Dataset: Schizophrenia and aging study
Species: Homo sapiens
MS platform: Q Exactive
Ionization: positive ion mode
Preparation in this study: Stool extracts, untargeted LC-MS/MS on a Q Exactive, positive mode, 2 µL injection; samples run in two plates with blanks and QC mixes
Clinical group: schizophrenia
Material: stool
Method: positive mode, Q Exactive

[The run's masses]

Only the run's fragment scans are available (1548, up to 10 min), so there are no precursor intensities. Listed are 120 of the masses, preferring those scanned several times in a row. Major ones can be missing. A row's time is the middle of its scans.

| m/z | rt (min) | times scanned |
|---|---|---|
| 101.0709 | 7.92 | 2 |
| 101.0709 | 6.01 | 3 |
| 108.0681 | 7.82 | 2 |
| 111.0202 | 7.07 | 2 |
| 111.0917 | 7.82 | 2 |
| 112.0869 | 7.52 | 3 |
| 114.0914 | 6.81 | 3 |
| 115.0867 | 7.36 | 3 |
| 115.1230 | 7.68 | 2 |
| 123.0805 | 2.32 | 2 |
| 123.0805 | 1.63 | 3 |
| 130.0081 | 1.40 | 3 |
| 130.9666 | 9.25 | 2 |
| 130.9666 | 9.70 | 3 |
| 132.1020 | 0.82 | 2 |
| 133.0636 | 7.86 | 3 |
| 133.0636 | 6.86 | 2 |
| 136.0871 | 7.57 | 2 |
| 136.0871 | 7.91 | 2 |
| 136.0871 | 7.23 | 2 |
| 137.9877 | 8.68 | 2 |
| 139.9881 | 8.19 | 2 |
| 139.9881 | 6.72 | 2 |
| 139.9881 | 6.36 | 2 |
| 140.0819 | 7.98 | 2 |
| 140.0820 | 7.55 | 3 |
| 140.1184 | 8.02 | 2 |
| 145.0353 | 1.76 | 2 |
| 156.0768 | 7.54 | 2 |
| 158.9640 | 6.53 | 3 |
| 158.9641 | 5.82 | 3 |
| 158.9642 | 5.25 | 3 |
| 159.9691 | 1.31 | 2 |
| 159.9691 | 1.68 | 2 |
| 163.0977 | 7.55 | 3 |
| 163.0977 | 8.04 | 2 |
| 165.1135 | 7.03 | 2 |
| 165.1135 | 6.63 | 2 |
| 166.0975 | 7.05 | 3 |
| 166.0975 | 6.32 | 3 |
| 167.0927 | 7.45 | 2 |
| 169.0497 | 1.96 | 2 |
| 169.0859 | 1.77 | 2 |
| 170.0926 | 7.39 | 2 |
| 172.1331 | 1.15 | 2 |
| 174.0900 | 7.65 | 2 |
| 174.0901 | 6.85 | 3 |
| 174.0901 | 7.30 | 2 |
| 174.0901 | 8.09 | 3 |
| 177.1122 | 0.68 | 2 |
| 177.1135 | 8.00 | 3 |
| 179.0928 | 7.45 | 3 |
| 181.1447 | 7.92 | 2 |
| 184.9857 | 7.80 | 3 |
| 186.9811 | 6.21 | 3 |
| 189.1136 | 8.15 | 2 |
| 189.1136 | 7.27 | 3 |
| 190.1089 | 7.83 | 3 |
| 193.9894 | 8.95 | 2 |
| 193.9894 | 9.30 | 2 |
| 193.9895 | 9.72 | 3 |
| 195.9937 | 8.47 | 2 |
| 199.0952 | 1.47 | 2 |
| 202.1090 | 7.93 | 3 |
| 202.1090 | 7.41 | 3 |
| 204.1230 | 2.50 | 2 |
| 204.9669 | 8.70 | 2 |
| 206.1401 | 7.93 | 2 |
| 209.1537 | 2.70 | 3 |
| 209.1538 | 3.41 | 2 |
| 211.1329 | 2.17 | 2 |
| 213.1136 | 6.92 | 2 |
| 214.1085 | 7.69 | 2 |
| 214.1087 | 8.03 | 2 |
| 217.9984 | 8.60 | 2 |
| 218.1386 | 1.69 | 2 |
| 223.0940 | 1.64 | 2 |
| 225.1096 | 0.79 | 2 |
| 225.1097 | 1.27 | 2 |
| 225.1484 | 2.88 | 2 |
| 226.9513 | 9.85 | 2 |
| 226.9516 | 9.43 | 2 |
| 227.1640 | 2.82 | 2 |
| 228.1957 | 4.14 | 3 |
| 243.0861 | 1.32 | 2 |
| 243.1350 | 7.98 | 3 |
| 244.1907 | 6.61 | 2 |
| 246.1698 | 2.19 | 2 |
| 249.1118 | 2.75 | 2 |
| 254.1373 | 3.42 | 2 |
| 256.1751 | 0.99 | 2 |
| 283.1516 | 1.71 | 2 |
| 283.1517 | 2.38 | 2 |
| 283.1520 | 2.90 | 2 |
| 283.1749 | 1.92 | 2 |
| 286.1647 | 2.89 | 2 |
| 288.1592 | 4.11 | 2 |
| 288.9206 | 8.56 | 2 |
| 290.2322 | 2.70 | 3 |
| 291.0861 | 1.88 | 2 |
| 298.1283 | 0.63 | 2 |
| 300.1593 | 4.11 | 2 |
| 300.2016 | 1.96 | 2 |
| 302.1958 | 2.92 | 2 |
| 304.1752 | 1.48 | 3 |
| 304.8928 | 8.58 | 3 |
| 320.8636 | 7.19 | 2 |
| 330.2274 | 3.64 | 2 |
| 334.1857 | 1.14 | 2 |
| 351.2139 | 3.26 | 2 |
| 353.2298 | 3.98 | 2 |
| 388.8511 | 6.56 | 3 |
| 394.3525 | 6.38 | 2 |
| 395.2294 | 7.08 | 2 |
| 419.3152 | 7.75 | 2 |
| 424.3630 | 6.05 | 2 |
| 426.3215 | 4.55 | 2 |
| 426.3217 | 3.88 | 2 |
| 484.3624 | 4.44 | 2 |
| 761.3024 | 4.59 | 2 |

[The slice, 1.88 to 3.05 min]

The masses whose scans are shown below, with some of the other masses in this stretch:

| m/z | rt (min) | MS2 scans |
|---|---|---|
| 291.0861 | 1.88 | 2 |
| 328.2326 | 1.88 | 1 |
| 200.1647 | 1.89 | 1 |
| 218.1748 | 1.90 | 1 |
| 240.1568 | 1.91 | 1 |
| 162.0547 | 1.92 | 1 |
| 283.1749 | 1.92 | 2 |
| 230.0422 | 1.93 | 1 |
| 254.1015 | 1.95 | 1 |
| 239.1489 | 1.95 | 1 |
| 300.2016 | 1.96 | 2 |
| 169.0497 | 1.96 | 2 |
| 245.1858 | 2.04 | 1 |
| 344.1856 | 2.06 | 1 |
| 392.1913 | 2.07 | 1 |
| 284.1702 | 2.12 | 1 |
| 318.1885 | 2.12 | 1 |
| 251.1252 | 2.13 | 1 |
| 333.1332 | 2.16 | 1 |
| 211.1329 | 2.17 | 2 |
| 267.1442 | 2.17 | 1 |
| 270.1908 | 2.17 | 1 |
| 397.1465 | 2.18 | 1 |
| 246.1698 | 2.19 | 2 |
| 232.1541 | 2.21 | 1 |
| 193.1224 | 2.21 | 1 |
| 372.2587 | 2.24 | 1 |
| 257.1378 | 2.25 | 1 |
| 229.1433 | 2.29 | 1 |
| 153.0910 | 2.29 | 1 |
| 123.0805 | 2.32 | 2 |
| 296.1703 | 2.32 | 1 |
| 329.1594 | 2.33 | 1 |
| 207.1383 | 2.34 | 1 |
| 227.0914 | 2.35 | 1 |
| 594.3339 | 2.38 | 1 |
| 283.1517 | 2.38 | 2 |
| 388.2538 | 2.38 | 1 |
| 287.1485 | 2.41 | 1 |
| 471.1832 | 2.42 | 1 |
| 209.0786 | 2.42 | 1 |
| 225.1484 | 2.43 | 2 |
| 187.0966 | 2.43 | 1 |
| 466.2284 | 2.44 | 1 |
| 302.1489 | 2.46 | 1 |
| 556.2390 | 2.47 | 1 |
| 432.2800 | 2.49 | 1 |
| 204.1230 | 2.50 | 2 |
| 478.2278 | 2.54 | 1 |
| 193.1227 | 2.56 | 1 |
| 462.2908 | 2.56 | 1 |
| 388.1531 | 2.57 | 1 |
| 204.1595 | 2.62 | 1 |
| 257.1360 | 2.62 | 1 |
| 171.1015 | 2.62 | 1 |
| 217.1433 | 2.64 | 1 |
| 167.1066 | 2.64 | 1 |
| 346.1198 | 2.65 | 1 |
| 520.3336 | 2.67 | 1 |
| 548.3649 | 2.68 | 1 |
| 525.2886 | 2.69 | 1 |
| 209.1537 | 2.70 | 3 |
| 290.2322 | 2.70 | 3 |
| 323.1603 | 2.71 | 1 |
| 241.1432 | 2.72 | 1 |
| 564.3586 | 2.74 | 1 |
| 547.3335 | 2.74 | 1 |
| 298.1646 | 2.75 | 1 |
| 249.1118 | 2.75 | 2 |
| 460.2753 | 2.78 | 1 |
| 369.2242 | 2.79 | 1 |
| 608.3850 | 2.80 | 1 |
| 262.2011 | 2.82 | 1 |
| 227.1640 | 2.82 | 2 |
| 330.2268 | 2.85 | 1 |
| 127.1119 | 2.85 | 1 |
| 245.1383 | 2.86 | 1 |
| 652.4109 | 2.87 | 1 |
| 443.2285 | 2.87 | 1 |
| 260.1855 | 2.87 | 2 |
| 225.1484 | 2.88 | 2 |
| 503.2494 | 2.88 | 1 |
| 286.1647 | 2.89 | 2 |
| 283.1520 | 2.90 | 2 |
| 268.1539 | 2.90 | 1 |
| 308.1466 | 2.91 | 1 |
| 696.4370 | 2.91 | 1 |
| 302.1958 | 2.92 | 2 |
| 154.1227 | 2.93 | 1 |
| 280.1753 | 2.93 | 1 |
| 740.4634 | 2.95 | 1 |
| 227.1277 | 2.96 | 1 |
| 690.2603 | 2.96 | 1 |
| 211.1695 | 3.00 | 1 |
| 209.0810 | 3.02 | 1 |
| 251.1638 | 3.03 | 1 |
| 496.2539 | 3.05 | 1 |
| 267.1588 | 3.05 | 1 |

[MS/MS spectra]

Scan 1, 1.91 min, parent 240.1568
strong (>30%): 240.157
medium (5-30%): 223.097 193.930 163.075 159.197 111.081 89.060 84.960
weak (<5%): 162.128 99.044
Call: Composition C11H23NNaO3+; not identified further. Another ion of the same compound would help confirm this.

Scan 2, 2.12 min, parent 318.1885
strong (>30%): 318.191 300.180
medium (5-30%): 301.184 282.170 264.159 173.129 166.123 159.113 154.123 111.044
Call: By mass alone: 173.129 C8H17N2O2+, 166.123 C10H16NO+, 159.113 C7H15N2O2+, 154.123 C9H16NO+, 111.044 C6H7O2+.

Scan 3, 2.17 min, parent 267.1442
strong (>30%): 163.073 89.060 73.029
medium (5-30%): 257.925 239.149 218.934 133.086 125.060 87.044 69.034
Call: Ion formula probably C11H23O7+. This scan alone may not settle the call. Estimated probability 0.61.
Ranked candidates for C11H22O7 [M+H]+: O=COCCOCCOCCOCCOCCO (in silico) (12%); something else (88%)
Annotated peaks: m/z 69.034 C4H5O+; m/z 73.029 C3H5O2+; m/z 87.044 C4H7O2+; m/z 89.060 C4H9O2+; m/z 125.060 C7H9O2+; m/z 133.086 C6H13O3+; m/z 239.149 C10H23O6+ (CO lost)

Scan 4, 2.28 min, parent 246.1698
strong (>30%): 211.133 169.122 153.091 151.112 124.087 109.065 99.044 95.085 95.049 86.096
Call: Composition C12H24NO4+; not identified further. Estimated probability 1.00.
Annotated peaks: m/z 95.049 C6H7O+; m/z 95.085 C7H11+; m/z 99.044 C5H7O2+; m/z 109.065 C7H9O+; m/z 151.112 C10H15O+; m/z 153.091 C9H13O2+; m/z 169.122 C10H17O2+ (C2H7NO2 lost); m/z 211.133 C12H19O3+ (H2O + NH3 lost)

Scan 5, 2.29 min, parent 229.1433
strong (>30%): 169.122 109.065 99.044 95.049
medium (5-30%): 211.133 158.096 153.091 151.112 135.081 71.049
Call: Ion C12H21O4+, likely [M+H]+ of C12H20O4; structure open. Estimated probability 0.96.
Ranked candidates for C12H20O4 [M+H]+: 11-hydroxydodecane-2,5,8-trione, CC(=O)CCC(=O)CCC(=O)CCC(C)O (10%); something else (90%)
Annotated peaks: m/z 71.049 C4H7O+; m/z 95.049 C6H7O+; m/z 99.044 C5H7O2+; m/z 109.065 C7H9O+; m/z 135.081 C9H11O+; m/z 151.112 C10H15O+ (C2H6O3 lost); m/z 153.091 C9H13O2+ (C3H8O2 lost); m/z 169.122 C10H17O2+ (C2H4O2 lost); m/z 211.133 C12H19O3+ (H2O lost)

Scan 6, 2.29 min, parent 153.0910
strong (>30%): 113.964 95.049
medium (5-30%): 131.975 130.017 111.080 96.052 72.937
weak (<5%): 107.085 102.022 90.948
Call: Ion C9H13O2+, likely [M+H]+ of C9H12O2; structure open. Estimated probability 0.91.
Annotated peaks: m/z 95.049 C6H7O+ (C3H6O lost); m/z 111.080 C7H11O+ (C2H2O lost)

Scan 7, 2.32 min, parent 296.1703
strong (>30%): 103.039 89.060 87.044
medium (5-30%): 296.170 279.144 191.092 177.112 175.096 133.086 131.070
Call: Tentatively 1,4,7,10,13,16-hexaoxacyclooctadecan-2-one, O=C1COCCOCCOCCOCCOCCO1 (C12H22O7, [M+NH4]+). Estimated probability 0.65.
Ranked candidates for C12H22O7 [M+NH4]+: 1,4,7,10,13,16-hexaoxacyclooctadecan-2-one, O=C1COCCOCCOCCOCCOCCO1 (65%); something else (35%)
Annotated peaks: m/z 87.044 C4H7O2+; m/z 89.060 C4H9O2+; m/z 103.039 C4H7O3+; m/z 131.070 C6H11O3+; m/z 133.086 C6H13O3+; m/z 175.096 C8H15O4+; m/z 177.112 C8H17O4+; m/z 191.092 C8H15O5+; m/z 279.144 C12H23O7+ (NH3 lost); m/z 296.170 C12H26NO7+ precursor

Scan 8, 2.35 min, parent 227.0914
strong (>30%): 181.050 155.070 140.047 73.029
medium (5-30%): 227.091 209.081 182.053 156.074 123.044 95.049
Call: Ion C11H15O5+, likely [M+H]+ of C11H14O5; structure open. Estimated probability 1.00. Class: Organooxygen compounds.
Ranked candidates for C11H14O5 [M+H]+: COc1cc(C(=O)CCO)cc(OC)c1O (44%); COc1cc(C(=O)CCO)cc(CO)c1O (3%); something else (53%)
Annotated peaks: m/z 73.029 C3H5O2+; m/z 95.049 C6H7O+; m/z 123.044 C7H7O2+; m/z 140.047 C7H8O3+•; m/z 155.070 C8H11O3+ (C3H4O2 lost); m/z 181.050 C9H9O4+ (C2H6O lost); m/z 209.081 C11H13O4+ (H2O lost); m/z 227.091 C11H15O5+ precursor

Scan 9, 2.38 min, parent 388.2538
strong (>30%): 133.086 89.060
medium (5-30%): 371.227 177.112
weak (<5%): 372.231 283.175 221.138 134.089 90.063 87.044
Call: [M+NH4]+ of C16H34O9: Octaethylene glycol, OCCOCCOCCOCCOCCOCCOCCOCCO. Estimated probability 0.90. Class: Organooxygen compounds.
Ranked candidates for C16H34O9 [M+NH4]+: Octaethylene glycol, OCCOCCOCCOCCOCCOCCOCCOCCO (90%); something else (10%)
Annotated peaks: m/z 87.044 C4H7O2+; m/z 89.060 C4H9O2+ (*CCOCCO); m/z 133.086 C6H13O3+ (*CCOCCOCCO); m/z 177.112 C8H17O4+ (*CCOCCOCCOCCO); m/z 371.227 C16H35O9+ (NH3 lost)

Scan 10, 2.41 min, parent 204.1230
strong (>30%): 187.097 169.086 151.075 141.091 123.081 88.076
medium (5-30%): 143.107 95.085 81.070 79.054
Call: Composition C9H18NO4+; not identified further. Estimated probability 1.00.
Annotated peaks: m/z 79.054 C6H7+; m/z 81.070 C6H9+; m/z 95.085 C7H11+; m/z 123.081 C8H11O+; m/z 141.091 C8H13O2+ (CH5NO2 lost); m/z 143.107 C8H15O2+ (CH3NO2 lost); m/z 151.075 C9H11O2+ (2 H2O + NH3 lost); m/z 169.086 C9H13O3+ (H2O + NH3 lost); m/z 187.097 C9H15O4+ (NH3 lost)

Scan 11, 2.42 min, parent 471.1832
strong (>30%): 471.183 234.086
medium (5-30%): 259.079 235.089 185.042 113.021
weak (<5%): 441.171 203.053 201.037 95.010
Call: Ion C20H32NaO11+, likely [M+Na]+ of C20H32O11; structure open. Estimated probability 0.99. Class: Benzene and substituted derivatives.
Ranked candidates for C20H32O11 [M+Na]+: COc1cc(CCCO)cc(OC)c1OC(CO)COC1OC(CO)C(O)C(O)C1O (in silico) (19%); COc1cc(OC(CO)COC2OC(CO)C(O)C(O)C2O)c(OC)cc1CCCO (13%); something else (68%)
Annotated peaks: m/z 95.010 C3H4NaO2+; m/z 113.021 C3H6NaO3+; m/z 185.042 C6H10NaO5+; m/z 201.037 C6H10NaO6+; m/z 203.053 C6H12NaO6+; m/z 234.086 C11H15NaO4+•; m/z 259.079 C9H16NaO7+; m/z 471.183 C20H32NaO11+ precursor

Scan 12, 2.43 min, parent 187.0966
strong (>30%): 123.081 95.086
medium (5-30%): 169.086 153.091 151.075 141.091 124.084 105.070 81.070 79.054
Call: Composition C9H15O4+; not identified further. Estimated probability 1.00.
Annotated peaks: m/z 79.054 C6H7+; m/z 81.070 C6H9+; m/z 95.086 C7H11+ (C2H4O4 lost); m/z 105.070 C8H9+; m/z 123.081 C8H11O+ (CH2O2 + H2O lost); m/z 141.091 C8H13O2+ (CH2O2 lost); m/z 151.075 C9H11O2+ (2 H2O lost); m/z 169.086 C9H13O3+ (H2O lost)

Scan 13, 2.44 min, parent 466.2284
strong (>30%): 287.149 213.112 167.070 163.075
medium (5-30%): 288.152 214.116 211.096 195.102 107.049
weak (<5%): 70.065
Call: Comes out with scan 11, and the two masses fit one molecule, C20H32O11, as [M+Na]+ there and [M+NH4]+ here. So this ion is probably C20H36NO11+.
Ranked candidates for C20H32O11 [M+NH4]+: COc1cc(CCCO)cc(OC)c1OC(CO)COC1OC(CO)C(O)C(O)C1O (in silico) (14%); COc1cc(OC(CO)COC2OC(CO)C(O)C(O)C2O)c(OC)cc1CCCO (6%); something else (80%)
Annotated peaks: m/z 107.049 C7H7O+; m/z 163.075 C10H11O2+; m/z 167.070 C9H11O3+; m/z 195.102 C11H15O3+; m/z 211.096 C11H15O4+; m/z 213.112 C11H17O4+; m/z 287.149 C14H23O6+

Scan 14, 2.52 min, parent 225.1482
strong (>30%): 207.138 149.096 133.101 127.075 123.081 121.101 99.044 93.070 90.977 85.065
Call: Ion C13H21O3+, likely [M+H]+ of C13H20O3; structure open. Estimated probability 0.92.
Annotated peaks: m/z 85.065 C5H9O+; m/z 93.070 C7H9+; m/z 99.044 C5H7O2+; m/z 121.101 C9H13+; m/z 123.081 C8H11O+; m/z 127.075 C7H11O2+ (C6H10O lost); m/z 133.101 C10H13+ (C3H8O3 lost); m/z 149.096 C10H13O+ (C3H8O2 lost); m/z 207.138 C13H19O2+ (H2O lost)

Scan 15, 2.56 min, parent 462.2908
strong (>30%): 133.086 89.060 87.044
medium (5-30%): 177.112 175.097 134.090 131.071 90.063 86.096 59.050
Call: [M+NH4]+ of C19H40O11; a weak lead is OCCOCCOCCOCCOCCOCCOCCOCCOCCOCO or something close to it. Estimated probability 0.51.
Annotated peaks: m/z 59.050 C3H7O+; m/z 87.044 C4H7O2+; m/z 89.060 C4H9O2+; m/z 131.071 C6H11O3+; m/z 133.086 C6H13O3+; m/z 175.097 C8H15O4+; m/z 177.112 C8H17O4+

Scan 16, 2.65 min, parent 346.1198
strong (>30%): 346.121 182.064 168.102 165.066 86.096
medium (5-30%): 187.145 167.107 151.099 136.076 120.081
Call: By mass alone: 168.102 C9H14NO2+, 167.107 C10H15O2+, 136.076 C8H10NO+, 120.081 C8H10N+, 86.096 C5H12N+. Often a marker: 136.076 (tyrosine immonium), 120.081 (phenylalanine immonium), 86.096 (leucine or isoleucine immonium); isomers are possible.

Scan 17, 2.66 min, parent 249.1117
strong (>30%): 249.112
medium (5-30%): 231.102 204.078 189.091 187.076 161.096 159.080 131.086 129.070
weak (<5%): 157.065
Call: Composition C14H17O4+; not identified further. Estimated probability 1.00.
Annotated peaks: m/z 129.070 C10H9+; m/z 131.086 C10H11+; m/z 157.065 C11H9O+ (C3H8O3 lost); m/z 159.080 C11H11O+ (C3H6O3 lost); m/z 161.096 C11H13O+ (C3H4O3 lost); m/z 187.076 C12H11O2+ (C2H6O2 lost); m/z 189.091 C12H13O2+ (C2H4O2 lost); m/z 204.078 C12H12O3+•; m/z 231.102 C14H15O3+ (H2O lost); m/z 249.112 C14H17O4+ precursor

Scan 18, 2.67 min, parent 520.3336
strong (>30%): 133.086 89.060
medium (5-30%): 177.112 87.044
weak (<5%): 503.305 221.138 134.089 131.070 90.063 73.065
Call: undecaethylene glycol, C22H46O12, [M+NH4]+, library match (level 2). SMILES OCCOCCOCCOCCOCCOCCOCCOCCOCCOCCOCCO. Belongs to Organic oxygen compounds / Organooxygen compounds.
Annotated peaks: m/z 73.065 C4H9O+; m/z 87.044 C4H7O2+; m/z 89.060 C4H9O2+ (*CCOCCO); m/z 131.070 C6H11O3+; m/z 133.086 C6H13O3+ (*CCOCCOCCO); m/z 177.112 C8H17O4+ (*CCOCCOCCOCCO); m/z 221.138 C10H21O5+ (*CCOCCOCCOCCOCCO); m/z 503.305 C22H47O12+ (NH3 lost)

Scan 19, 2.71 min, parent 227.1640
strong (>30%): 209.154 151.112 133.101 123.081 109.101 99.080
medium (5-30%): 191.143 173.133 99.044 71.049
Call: Level 3: related to the [M+H]+ ion of 7-methylidene-10-oxo-4-propan-2-ylundec-5-enoic acid, C=C(C=CC(CCC(=O)O)C(C)C)CCC(C)=O, with -C2H2 (-26.0157 Da). Likely C13H22O3, observed as [M+H]+. The formula is firmer than the structure.
Annotated peaks: m/z 71.049 C4H7O+; m/z 99.044 C5H7O2+; m/z 109.101 C8H13+; m/z 123.081 C8H11O+; m/z 133.101 C10H13+; m/z 151.112 C10H15O+ (C3H8O2 lost); m/z 173.133 C13H17+ (3 H2O lost); m/z 191.143 C13H19O+ (2 H2O lost); m/z 209.154 C13H21O2+ (H2O lost)

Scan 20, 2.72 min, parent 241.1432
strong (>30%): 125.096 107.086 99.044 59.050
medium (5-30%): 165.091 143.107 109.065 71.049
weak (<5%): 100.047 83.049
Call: Ion C13H21O4+, likely [M+H]+ of C13H20O4; structure open. Estimated probability 0.86.
Ranked candidates for C13H20O4 [M+H]+: 6,6-dimethylundecane-2,5,7,10-tetrone, CC(=O)CCC(=O)C(C)(C)C(=O)CCC(C)=O (in silico) (13%); tridecane-2,5,9,12-tetrone, CC(=O)CCC(=O)CCCC(=O)CCC(C)=O (8%); CC12CCC3(OO1)C(C)(C)CCC(=O)C3(C)O2 (3%); something else (76%)
Annotated peaks: m/z 59.050 C3H7O+; m/z 71.049 C4H7O+; m/z 83.049 C5H7O+; m/z 99.044 C5H7O2+; m/z 107.086 C8H11+; m/z 109.065 C7H9O+; m/z 125.096 C8H13O+; m/z 143.107 C8H15O2+ (C5H6O2 lost); m/z 165.091 C10H13O2+ (C3H8O2 lost)

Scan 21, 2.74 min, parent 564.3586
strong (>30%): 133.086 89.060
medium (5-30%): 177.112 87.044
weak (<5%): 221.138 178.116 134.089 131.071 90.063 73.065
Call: Putatively dodecaethylene glycol (C24H50O13, [M+NH4]+): OCCOCCOCCOCCOCCOCCOCCOCCOCCOCCOCCOCCO. Compound class: Organooxygen compounds.
Annotated peaks: m/z 73.065 C4H9O+; m/z 87.044 C4H7O2+; m/z 89.060 C4H9O2+ (*CCOCCO); m/z 131.071 C6H11O3+; m/z 133.086 C6H13O3+ (*CCOCCOCCO); m/z 177.112 C8H17O4+ (*CCOCCOCCOCCO); m/z 221.138 C10H21O5+ (*CCOCCOCCOCCOCCO)

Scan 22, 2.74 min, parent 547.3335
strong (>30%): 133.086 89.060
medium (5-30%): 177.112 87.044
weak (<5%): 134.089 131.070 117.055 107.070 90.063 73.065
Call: Elutes with scan 21, and together they fit one molecule, C24H50O13, as [M+NH4]+ there and [M+H]+ here. Likely dodecaethylene glycol, OCCOCCOCCOCCOCCOCCOCCOCCOCCOCCOCCOCCO (C24H50O13, [M+H]+). Estimated probability 0.84. Class: Organooxygen compounds.
Ranked candidates for C24H50O13 [M+H]+: dodecaethylene glycol, OCCOCCOCCOCCOCCOCCOCCOCCOCCOCCOCCOCCO (84%); something else (16%)
Annotated peaks: m/z 87.044 C4H7O2+; m/z 89.060 C4H9O2+ (*CCOCCO); m/z 133.086 C6H13O3+ (*CCOCCOCCO); m/z 177.112 C8H17O4+ (*CCOCCOCCOCCO)

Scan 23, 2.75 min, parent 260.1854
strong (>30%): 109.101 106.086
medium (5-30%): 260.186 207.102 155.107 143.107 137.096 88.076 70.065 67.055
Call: Composition C13H26NO4+; not identified further. Estimated probability 0.96.
Annotated peaks: m/z 67.055 C5H7+; m/z 70.065 C4H8N+; m/z 88.076 C4H10NO+; m/z 106.086 C4H12NO2+; m/z 109.101 C8H13+; m/z 137.096 C9H13O+; m/z 143.107 C8H15O2+; m/z 155.107 C9H15O2+; m/z 260.186 C13H26NO4+ precursor

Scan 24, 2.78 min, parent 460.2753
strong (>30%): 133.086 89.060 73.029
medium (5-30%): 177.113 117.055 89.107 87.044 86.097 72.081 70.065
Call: Ion C19H42NO11+, likely [M+NH4]+ of C19H38O11; structure open. Estimated probability 0.93. Class: Carboxylic acids and derivatives.
Ranked candidates for C19H38O11 [M+NH4]+: O=COCCOCCOCCOCCOCCOCCOCCOCCOCCO (in silico) (21%); something else (79%)
Annotated peaks: m/z 73.029 C3H5O2+; m/z 87.044 C4H7O2+; m/z 89.060 C4H9O2+; m/z 117.055 C5H9O3+; m/z 133.086 C6H13O3+; m/z 177.113 C8H17O4+

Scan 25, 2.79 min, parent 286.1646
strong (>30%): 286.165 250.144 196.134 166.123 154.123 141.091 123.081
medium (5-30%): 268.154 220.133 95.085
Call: Composition C14H24NO5+; not identified further. Estimated probability 1.00.
Annotated peaks: m/z 95.085 C7H11+; m/z 123.081 C8H11O+; m/z 141.091 C8H13O2+; m/z 154.123 C9H16NO+; m/z 166.123 C10H16NO+; m/z 196.134 C11H18NO2+ (C3H6O3 lost); m/z 220.133 C13H18NO2+; m/z 250.144 C14H20NO3+ (2 H2O lost); m/z 268.154 C14H22NO4+ (H2O lost); m/z 286.165 C14H24NO5+ precursor

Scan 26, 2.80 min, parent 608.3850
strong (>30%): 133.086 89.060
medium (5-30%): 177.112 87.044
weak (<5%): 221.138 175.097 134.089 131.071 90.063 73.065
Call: Formula C26H54O14, ion [M+NH4]+. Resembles HO-PEG13-OH (OCCOCCOCCOCCOCCOCCOCCOCCOCCOCCOCCOCCOCCO) but not peak for peak; possibly an isomer.
Annotated peaks: m/z 73.065 C4H9O+; m/z 87.044 C4H7O2+; m/z 89.060 C4H9O2+; m/z 133.086 C6H13O3+; m/z 177.112 C8H17O4+; m/z 221.138 C10H21O5+

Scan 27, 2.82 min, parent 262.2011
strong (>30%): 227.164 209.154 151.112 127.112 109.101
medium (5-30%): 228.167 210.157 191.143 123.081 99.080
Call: Ion C13H28NO4+, likely [M+NH4]+ of C13H24O4; structure open. Estimated probability 0.99.
Ranked candidates for C13H24O4 [M+NH4]+: CC(=O)CCC(O)C1(C)CCC(C(C)(C)O)O1 (11%); something else (89%)
Annotated peaks: m/z 99.080 C6H11O+; m/z 109.101 C8H13+; m/z 123.081 C8H11O+; m/z 127.112 C8H15O+; m/z 151.112 C10H15O+; m/z 191.143 C13H19O+; m/z 209.154 C13H21O2+ (2 H2O + NH3 lost); m/z 227.164 C13H23O3+ (H2O + NH3 lost)

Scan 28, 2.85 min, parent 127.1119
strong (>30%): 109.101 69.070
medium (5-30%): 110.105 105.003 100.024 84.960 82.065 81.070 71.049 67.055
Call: Composition C8H15O+; not identified further. Estimated probability 1.00.
Ranked candidates for C8H14O [M+H]+: sulcatone, CC(=O)CCC=C(C)C (32%); 5-Octen-2-one, CCC=CCCC(C)=O (5%); 5-Methyl-5-hepten-2-one, CC=C(C)CCC(C)=O (5%); something else (58%)
Annotated peaks: m/z 67.055 C5H7+ (C3H8O lost); m/z 69.070 C5H9+ (C3H6O lost); m/z 71.049 C4H7O+ (C4H8 lost); m/z 81.070 C6H9+ (C2H6O lost); m/z 109.101 C8H13+ (H2O lost)

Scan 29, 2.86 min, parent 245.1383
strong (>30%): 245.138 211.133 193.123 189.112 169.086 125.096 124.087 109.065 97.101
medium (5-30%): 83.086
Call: Best formula C12H20O5 as [M+H]+; not identified further.
Annotated peaks: m/z 83.086 C6H11+; m/z 97.101 C7H13+; m/z 109.065 C7H9O+; m/z 125.096 C8H13O+; m/z 169.086 C9H13O3+ (C3H8O2 lost); m/z 189.112 C9H17O4+ (C3H4O lost); m/z 245.138 C12H21O5+ precursor

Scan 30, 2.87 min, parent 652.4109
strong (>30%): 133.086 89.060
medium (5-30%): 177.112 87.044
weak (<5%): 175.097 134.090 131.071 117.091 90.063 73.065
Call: Tentative: HO-PEG14-OH (C28H58O15, [M+NH4]+), OCCOCCOCCOCCOCCOCCOCCOCCOCCOCCOCCOCCOCCOCCO, or a close isomer.
Annotated peaks: m/z 73.065 C4H9O+; m/z 87.044 C4H7O2+; m/z 89.060 C4H9O2+; m/z 117.091 C6H13O2+; m/z 131.071 C6H11O3+; m/z 133.086 C6H13O3+; m/z 175.097 C8H15O4+; m/z 177.112 C8H17O4+

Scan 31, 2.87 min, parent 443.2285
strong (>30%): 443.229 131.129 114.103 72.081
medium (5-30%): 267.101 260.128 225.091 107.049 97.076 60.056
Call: Ion C23H31N4O5+, likely [M+H]+ of C23H30N4O5; structure open. Estimated probability 0.99.
Annotated peaks: m/z 72.081 C4H10N+; m/z 97.076 C5H9N2+; m/z 107.049 C7H7O+; m/z 114.103 C5H12N3+; m/z 131.129 C5H15N4+; m/z 225.091 C15H13O2+; m/z 260.128 C15H18NO3+; m/z 267.101 C17H15O3+; m/z 443.229 C23H31N4O5+ precursor

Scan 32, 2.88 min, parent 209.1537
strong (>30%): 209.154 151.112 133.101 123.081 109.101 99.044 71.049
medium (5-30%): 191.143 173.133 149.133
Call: Composition C13H21O2+; not identified further. Estimated probability 1.00.
Annotated peaks: m/z 71.049 C4H7O+; m/z 99.044 C5H7O2+; m/z 109.101 C8H13+; m/z 123.081 C8H11O+ (C5H10O lost); m/z 133.101 C10H13+ (C3H8O2 lost); m/z 149.133 C11H17+ (C2H4O2 lost); m/z 151.112 C10H15O+ (C3H6O lost); m/z 173.133 C13H17+ (2 H2O lost); m/z 191.143 C13H19O+ (H2O lost); m/z 209.154 C13H21O2+ precursor

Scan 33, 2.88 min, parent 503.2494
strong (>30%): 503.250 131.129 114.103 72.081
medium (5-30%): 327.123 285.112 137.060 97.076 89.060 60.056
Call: Ion C25H35N4O7+, likely [M+H]+ of C25H34N4O7; structure open. Estimated probability 0.94.
Annotated peaks: m/z 72.081 C4H10N+; m/z 97.076 C5H9N2+; m/z 114.103 C5H12N3+; m/z 131.129 C5H15N4+; m/z 137.060 C8H9O2+; m/z 285.112 C17H17O4+; m/z 327.123 C19H19O5+; m/z 503.250 C25H35N4O7+ precursor

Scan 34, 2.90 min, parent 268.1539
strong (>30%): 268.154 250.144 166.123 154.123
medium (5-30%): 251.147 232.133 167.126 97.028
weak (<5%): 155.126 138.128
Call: Ion C14H22NO4+, likely [M+H]+ of C14H21NO4; structure open. Estimated probability 0.97.
Annotated peaks: m/z 97.028 C5H5O2+; m/z 138.128 C9H16N+; m/z 154.123 C9H16NO+; m/z 166.123 C10H16NO+; m/z 232.133 C14H18NO2+ (2 H2O lost); m/z 250.144 C14H20NO3+ (H2O lost); m/z 268.154 C14H22NO4+ precursor

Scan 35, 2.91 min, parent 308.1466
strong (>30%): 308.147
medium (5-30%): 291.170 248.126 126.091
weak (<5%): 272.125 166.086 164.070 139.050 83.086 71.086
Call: Ion formula probably C14H23NNaO5+. Estimated probability 0.68.
Annotated peaks: m/z 71.086 C5H11+; m/z 83.086 C6H11+; m/z 126.091 C7H12NO+; m/z 164.070 C9H10NO2+; m/z 166.086 C9H12NO2+; m/z 248.126 C12H19NNaO3+ (C2H4O2 lost); m/z 308.147 C14H23NNaO5+ precursor

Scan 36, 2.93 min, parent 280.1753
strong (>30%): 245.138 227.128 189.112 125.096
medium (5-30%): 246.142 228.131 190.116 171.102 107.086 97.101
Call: Ion C12H26NO6+, likely [M+NH4]+ of C12H22O6; structure open. Estimated probability 1.00.
Annotated peaks: m/z 97.101 C7H13+; m/z 107.086 C8H11+; m/z 125.096 C8H13O+; m/z 171.102 C9H15O3+; m/z 189.112 C9H17O4+ (C3H9NO2 lost); m/z 227.128 C12H19O4+ (2 H2O + NH3 lost); m/z 245.138 C12H21O5+ (H2O + NH3 lost)

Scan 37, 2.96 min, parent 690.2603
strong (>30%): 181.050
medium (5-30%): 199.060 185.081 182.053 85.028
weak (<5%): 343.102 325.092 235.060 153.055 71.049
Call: Ion C30H44NO17+, likely [M+NH4]+ of C30H40O17; structure open. Estimated probability 0.99. Class: Tannins.
Ranked candidates for C30H40O17 [M+NH4]+: COc1cc(OC)c(OC2OC(COC(=O)c3cc(OC)c(OC4OC(C)C(O)C(O)C4O)c(OC)c3)C(O)C(O)C2O)c(OC)c1 (in silico) (7%); COc1cc(OC2OC(COC(=O)c3cc(OC)c(OC4OC(C)C(O)C(O)C4O)c(OC)c3)C(O)C(O)C2O)cc(OC)c1OC (in silico) (6%); something else (87%)
Annotated peaks: m/z 71.049 C4H7O+; m/z 85.028 C4H5O2+; m/z 153.055 C8H9O3+; m/z 181.050 C9H9O4+; m/z 185.081 C9H13O4+; m/z 199.060 C9H11O5+; m/z 235.060 C12H11O5+; m/z 325.092 C15H17O8+; m/z 343.102 C15H19O9+

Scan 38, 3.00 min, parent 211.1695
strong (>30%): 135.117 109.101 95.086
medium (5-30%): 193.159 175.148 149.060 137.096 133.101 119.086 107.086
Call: Composition C13H23O2+; not identified further. Estimated probability 1.00.
Annotated peaks: m/z 95.086 C7H11+; m/z 107.086 C8H11+; m/z 109.101 C8H13+; m/z 133.101 C10H13+; m/z 135.117 C10H15+ (C3H8O2 lost); m/z 137.096 C9H13O+ (C4H10O lost); m/z 175.148 C13H19+ (2 H2O lost); m/z 193.159 C13H21O+ (H2O lost)

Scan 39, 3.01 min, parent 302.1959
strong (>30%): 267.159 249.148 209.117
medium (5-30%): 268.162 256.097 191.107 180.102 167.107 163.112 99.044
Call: Ion C15H28NO5+, likely [M+NH4]+ of C15H24O5; structure open. Estimated probability 0.95.
Annotated peaks: m/z 99.044 C5H7O2+; m/z 163.112 C11H15O+; m/z 167.107 C10H15O2+; m/z 191.107 C12H15O2+; m/z 209.117 C12H17O3+; m/z 249.148 C15H21O3+ (2 H2O + NH3 lost); m/z 267.159 C15H23O4+ (H2O + NH3 lost)

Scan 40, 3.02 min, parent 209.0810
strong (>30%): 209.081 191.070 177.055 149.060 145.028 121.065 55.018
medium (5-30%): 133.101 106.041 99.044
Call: Composition C11H13O4+; not identified further. Estimated probability 1.00.
Annotated peaks: m/z 55.018 C3H3O+; m/z 99.044 C5H7O2+; m/z 106.041 C7H6O+•; m/z 121.065 C8H9O+ (C3H4O3 lost); m/z 145.028 C9H5O2+; m/z 149.060 C9H9O2+ (C2H4O2 lost); m/z 177.055 C10H9O3+ (CH4O lost); m/z 191.070 C11H11O3+ (H2O lost); m/z 209.081 C11H13O4+ precursor

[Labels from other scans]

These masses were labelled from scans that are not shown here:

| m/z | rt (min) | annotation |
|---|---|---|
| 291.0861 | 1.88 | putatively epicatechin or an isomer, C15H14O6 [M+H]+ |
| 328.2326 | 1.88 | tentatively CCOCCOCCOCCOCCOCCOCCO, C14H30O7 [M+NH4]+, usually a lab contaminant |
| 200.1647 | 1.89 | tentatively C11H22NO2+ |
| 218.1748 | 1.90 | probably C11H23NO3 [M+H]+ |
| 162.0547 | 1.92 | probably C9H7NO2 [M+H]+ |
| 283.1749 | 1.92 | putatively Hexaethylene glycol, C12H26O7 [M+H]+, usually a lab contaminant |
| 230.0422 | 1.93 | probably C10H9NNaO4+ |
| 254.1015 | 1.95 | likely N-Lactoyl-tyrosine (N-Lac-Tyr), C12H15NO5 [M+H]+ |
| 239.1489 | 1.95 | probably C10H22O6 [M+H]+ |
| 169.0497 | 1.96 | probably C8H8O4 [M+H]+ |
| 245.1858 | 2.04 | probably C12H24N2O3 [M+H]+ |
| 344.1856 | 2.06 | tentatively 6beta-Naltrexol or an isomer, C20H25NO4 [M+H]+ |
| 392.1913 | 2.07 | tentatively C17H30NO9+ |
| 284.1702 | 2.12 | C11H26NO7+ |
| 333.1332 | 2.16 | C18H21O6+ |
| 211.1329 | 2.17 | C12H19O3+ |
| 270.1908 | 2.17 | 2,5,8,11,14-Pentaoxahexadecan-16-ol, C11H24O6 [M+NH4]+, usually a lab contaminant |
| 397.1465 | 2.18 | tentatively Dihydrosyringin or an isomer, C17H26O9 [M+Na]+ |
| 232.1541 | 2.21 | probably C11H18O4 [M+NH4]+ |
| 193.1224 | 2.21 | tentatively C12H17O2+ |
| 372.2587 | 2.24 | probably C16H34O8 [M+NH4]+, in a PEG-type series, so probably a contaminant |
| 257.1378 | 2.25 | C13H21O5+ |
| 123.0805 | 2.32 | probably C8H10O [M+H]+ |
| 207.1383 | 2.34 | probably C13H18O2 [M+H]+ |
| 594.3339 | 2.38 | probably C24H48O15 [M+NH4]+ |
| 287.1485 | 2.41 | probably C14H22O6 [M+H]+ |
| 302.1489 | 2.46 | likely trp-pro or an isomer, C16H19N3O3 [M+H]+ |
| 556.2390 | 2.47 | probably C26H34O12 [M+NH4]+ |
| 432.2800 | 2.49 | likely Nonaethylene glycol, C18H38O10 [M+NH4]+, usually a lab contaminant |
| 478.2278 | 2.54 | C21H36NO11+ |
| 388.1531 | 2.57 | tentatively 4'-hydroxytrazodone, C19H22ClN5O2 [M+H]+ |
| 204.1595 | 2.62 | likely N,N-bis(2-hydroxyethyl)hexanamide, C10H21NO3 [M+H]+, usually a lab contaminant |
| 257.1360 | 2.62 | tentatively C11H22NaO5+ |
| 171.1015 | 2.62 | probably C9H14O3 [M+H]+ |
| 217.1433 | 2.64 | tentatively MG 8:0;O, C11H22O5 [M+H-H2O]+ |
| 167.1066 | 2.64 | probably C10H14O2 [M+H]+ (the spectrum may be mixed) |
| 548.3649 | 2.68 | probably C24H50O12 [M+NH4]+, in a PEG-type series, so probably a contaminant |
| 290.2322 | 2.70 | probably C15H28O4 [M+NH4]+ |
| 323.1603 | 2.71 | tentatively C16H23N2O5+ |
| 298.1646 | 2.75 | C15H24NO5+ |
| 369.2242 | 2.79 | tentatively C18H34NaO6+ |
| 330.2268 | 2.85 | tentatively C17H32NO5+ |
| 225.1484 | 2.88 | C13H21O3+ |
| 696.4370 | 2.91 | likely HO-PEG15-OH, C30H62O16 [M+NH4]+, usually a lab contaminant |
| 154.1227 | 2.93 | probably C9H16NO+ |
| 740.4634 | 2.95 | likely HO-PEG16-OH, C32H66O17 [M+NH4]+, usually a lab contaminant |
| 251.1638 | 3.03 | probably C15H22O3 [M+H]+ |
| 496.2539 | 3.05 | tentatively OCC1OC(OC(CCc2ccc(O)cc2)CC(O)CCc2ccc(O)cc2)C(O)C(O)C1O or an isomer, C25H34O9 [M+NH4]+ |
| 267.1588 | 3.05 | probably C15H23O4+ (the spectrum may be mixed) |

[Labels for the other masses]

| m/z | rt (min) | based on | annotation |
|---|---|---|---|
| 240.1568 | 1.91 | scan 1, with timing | probably [M+Na]+ of the molecule that gives 218.1748 (C11H23NO3) |
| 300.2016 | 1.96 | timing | probably [M+NH4]+ of the molecule that gives 283.1749 (putatively Hexaethylene glycol), usually a lab contaminant |
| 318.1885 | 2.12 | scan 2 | unknown |
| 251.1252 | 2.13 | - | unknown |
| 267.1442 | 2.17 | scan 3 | tentatively C11H23O7+ |
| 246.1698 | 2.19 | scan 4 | C12H24NO4+ |
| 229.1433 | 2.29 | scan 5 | probably C12H20O4 [M+H]+ |
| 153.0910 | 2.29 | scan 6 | probably C9H12O2 [M+H]+ |
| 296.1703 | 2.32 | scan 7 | tentatively 1,4,7,10,13,16-hexaoxacyclooctadecan-2-one, C12H22O7 [M+NH4]+, usually a lab contaminant |
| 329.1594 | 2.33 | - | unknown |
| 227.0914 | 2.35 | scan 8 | probably C11H14O5 [M+H]+ |
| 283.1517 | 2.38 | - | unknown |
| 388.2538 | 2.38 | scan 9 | Octaethylene glycol, C16H34O9 [M+NH4]+, usually a lab contaminant |
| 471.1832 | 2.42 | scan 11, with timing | probably [M+Na]+ of the molecule that gives 466.2284 (C20H32O11) |
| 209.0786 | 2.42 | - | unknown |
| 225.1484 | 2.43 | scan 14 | probably C13H20O3 [M+H]+ |
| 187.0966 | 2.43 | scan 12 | C9H15O4+ |
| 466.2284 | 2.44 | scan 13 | probably C20H32O11 [M+NH4]+ |
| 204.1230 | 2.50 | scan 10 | C9H18NO4+ |
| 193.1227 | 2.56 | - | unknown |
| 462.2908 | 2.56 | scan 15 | tentatively OCCOCCOCCOCCOCCOCCOCCOCCOCCOCO or an isomer, C19H40O11 [M+NH4]+, usually a lab contaminant |
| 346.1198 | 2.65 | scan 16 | unknown |
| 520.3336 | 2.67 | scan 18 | putatively undecaethylene glycol, C22H46O12 [M+NH4]+, usually a lab contaminant |
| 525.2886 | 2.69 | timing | probably [M+Na]+ of the molecule that gives 520.3336 (putatively undecaethylene glycol), usually a lab contaminant |
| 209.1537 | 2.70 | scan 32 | C13H21O2+ |
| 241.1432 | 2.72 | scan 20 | probably C13H20O4 [M+H]+ |
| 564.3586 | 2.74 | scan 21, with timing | probably [M+NH4]+ of the molecule that gives 547.3335 (likely dodecaethylene glycol), usually a lab contaminant |
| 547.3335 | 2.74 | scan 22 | likely dodecaethylene glycol, C24H50O13 [M+H]+, usually a lab contaminant |
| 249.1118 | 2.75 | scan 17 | C14H17O4+ |
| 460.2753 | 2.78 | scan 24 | probably C19H38O11 [M+NH4]+ |
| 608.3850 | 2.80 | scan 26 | tentatively HO-PEG13-OH or an isomer, C26H54O14 [M+NH4]+, usually a lab contaminant |
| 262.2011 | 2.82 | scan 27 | probably C13H24O4 [M+NH4]+ |
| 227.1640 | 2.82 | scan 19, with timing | probably [M+H-H2O]+ of the molecule that gives 262.2011 (C13H24O4) |
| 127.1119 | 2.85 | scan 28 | C8H15O+ |
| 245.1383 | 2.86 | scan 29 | probably C12H20O5 [M+H]+ |
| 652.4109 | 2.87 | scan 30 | tentatively HO-PEG14-OH or an isomer, C28H58O15 [M+NH4]+, usually a lab contaminant |
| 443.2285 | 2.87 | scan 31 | probably C23H30N4O5 [M+H]+ |
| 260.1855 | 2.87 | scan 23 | C13H26NO4+ |
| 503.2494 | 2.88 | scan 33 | probably C25H34N4O7 [M+H]+ |
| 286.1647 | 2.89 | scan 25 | C14H24NO5+ |
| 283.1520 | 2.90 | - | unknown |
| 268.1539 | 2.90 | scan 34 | probably C14H21NO4 [M+H]+ |
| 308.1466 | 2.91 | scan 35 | tentatively C14H23NNaO5+ |
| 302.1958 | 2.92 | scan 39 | probably C15H24O5 [M+NH4]+ |
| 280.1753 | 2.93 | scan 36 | probably C12H22O6 [M+NH4]+ |
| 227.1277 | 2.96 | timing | probably [M+H-2H2O]+ of the molecule that gives 280.1753 (C12H22O6) |
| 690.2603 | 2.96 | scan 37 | probably C30H40O17 [M+NH4]+ |
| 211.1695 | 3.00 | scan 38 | C13H23O2+ |
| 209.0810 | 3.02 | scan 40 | C11H13O4+ |

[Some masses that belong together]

- At 1.90 min, 2 masses probably come from one molecule, C11H23NO3: 218.1748 [M+H]+ and 240.1568 [M+Na]+.
- At 1.92 min, 2 masses probably come from one molecule, putatively Hexaethylene glycol (C12H26O7), usually a lab contaminant: 283.1749 [M+H]+ and 300.2016 [M+NH4]+.
- At 2.44 min, 2 masses probably come from one molecule, C20H32O11: 466.2284 [M+NH4]+ and 471.1832 [M+Na]+.
- At 2.67 min, 2 masses probably come from one molecule, putatively undecaethylene glycol (C22H46O12), usually a lab contaminant: 520.3336 [M+NH4]+ and 525.2886 [M+Na]+.
- At 2.74 min, 2 masses probably come from one molecule, likely dodecaethylene glycol (C24H50O13), usually a lab contaminant: 547.3335 [M+H]+ and 564.3586 [M+NH4]+.
- At 2.82 min, 2 masses probably come from one molecule, C13H24O4: 262.2011 [M+NH4]+ and 227.1640 [M+H-H2O]+.
- At 2.93 min, 2 masses probably come from one molecule, C12H22O6: 280.1753 [M+NH4]+ and 227.1277 [M+H-2H2O]+.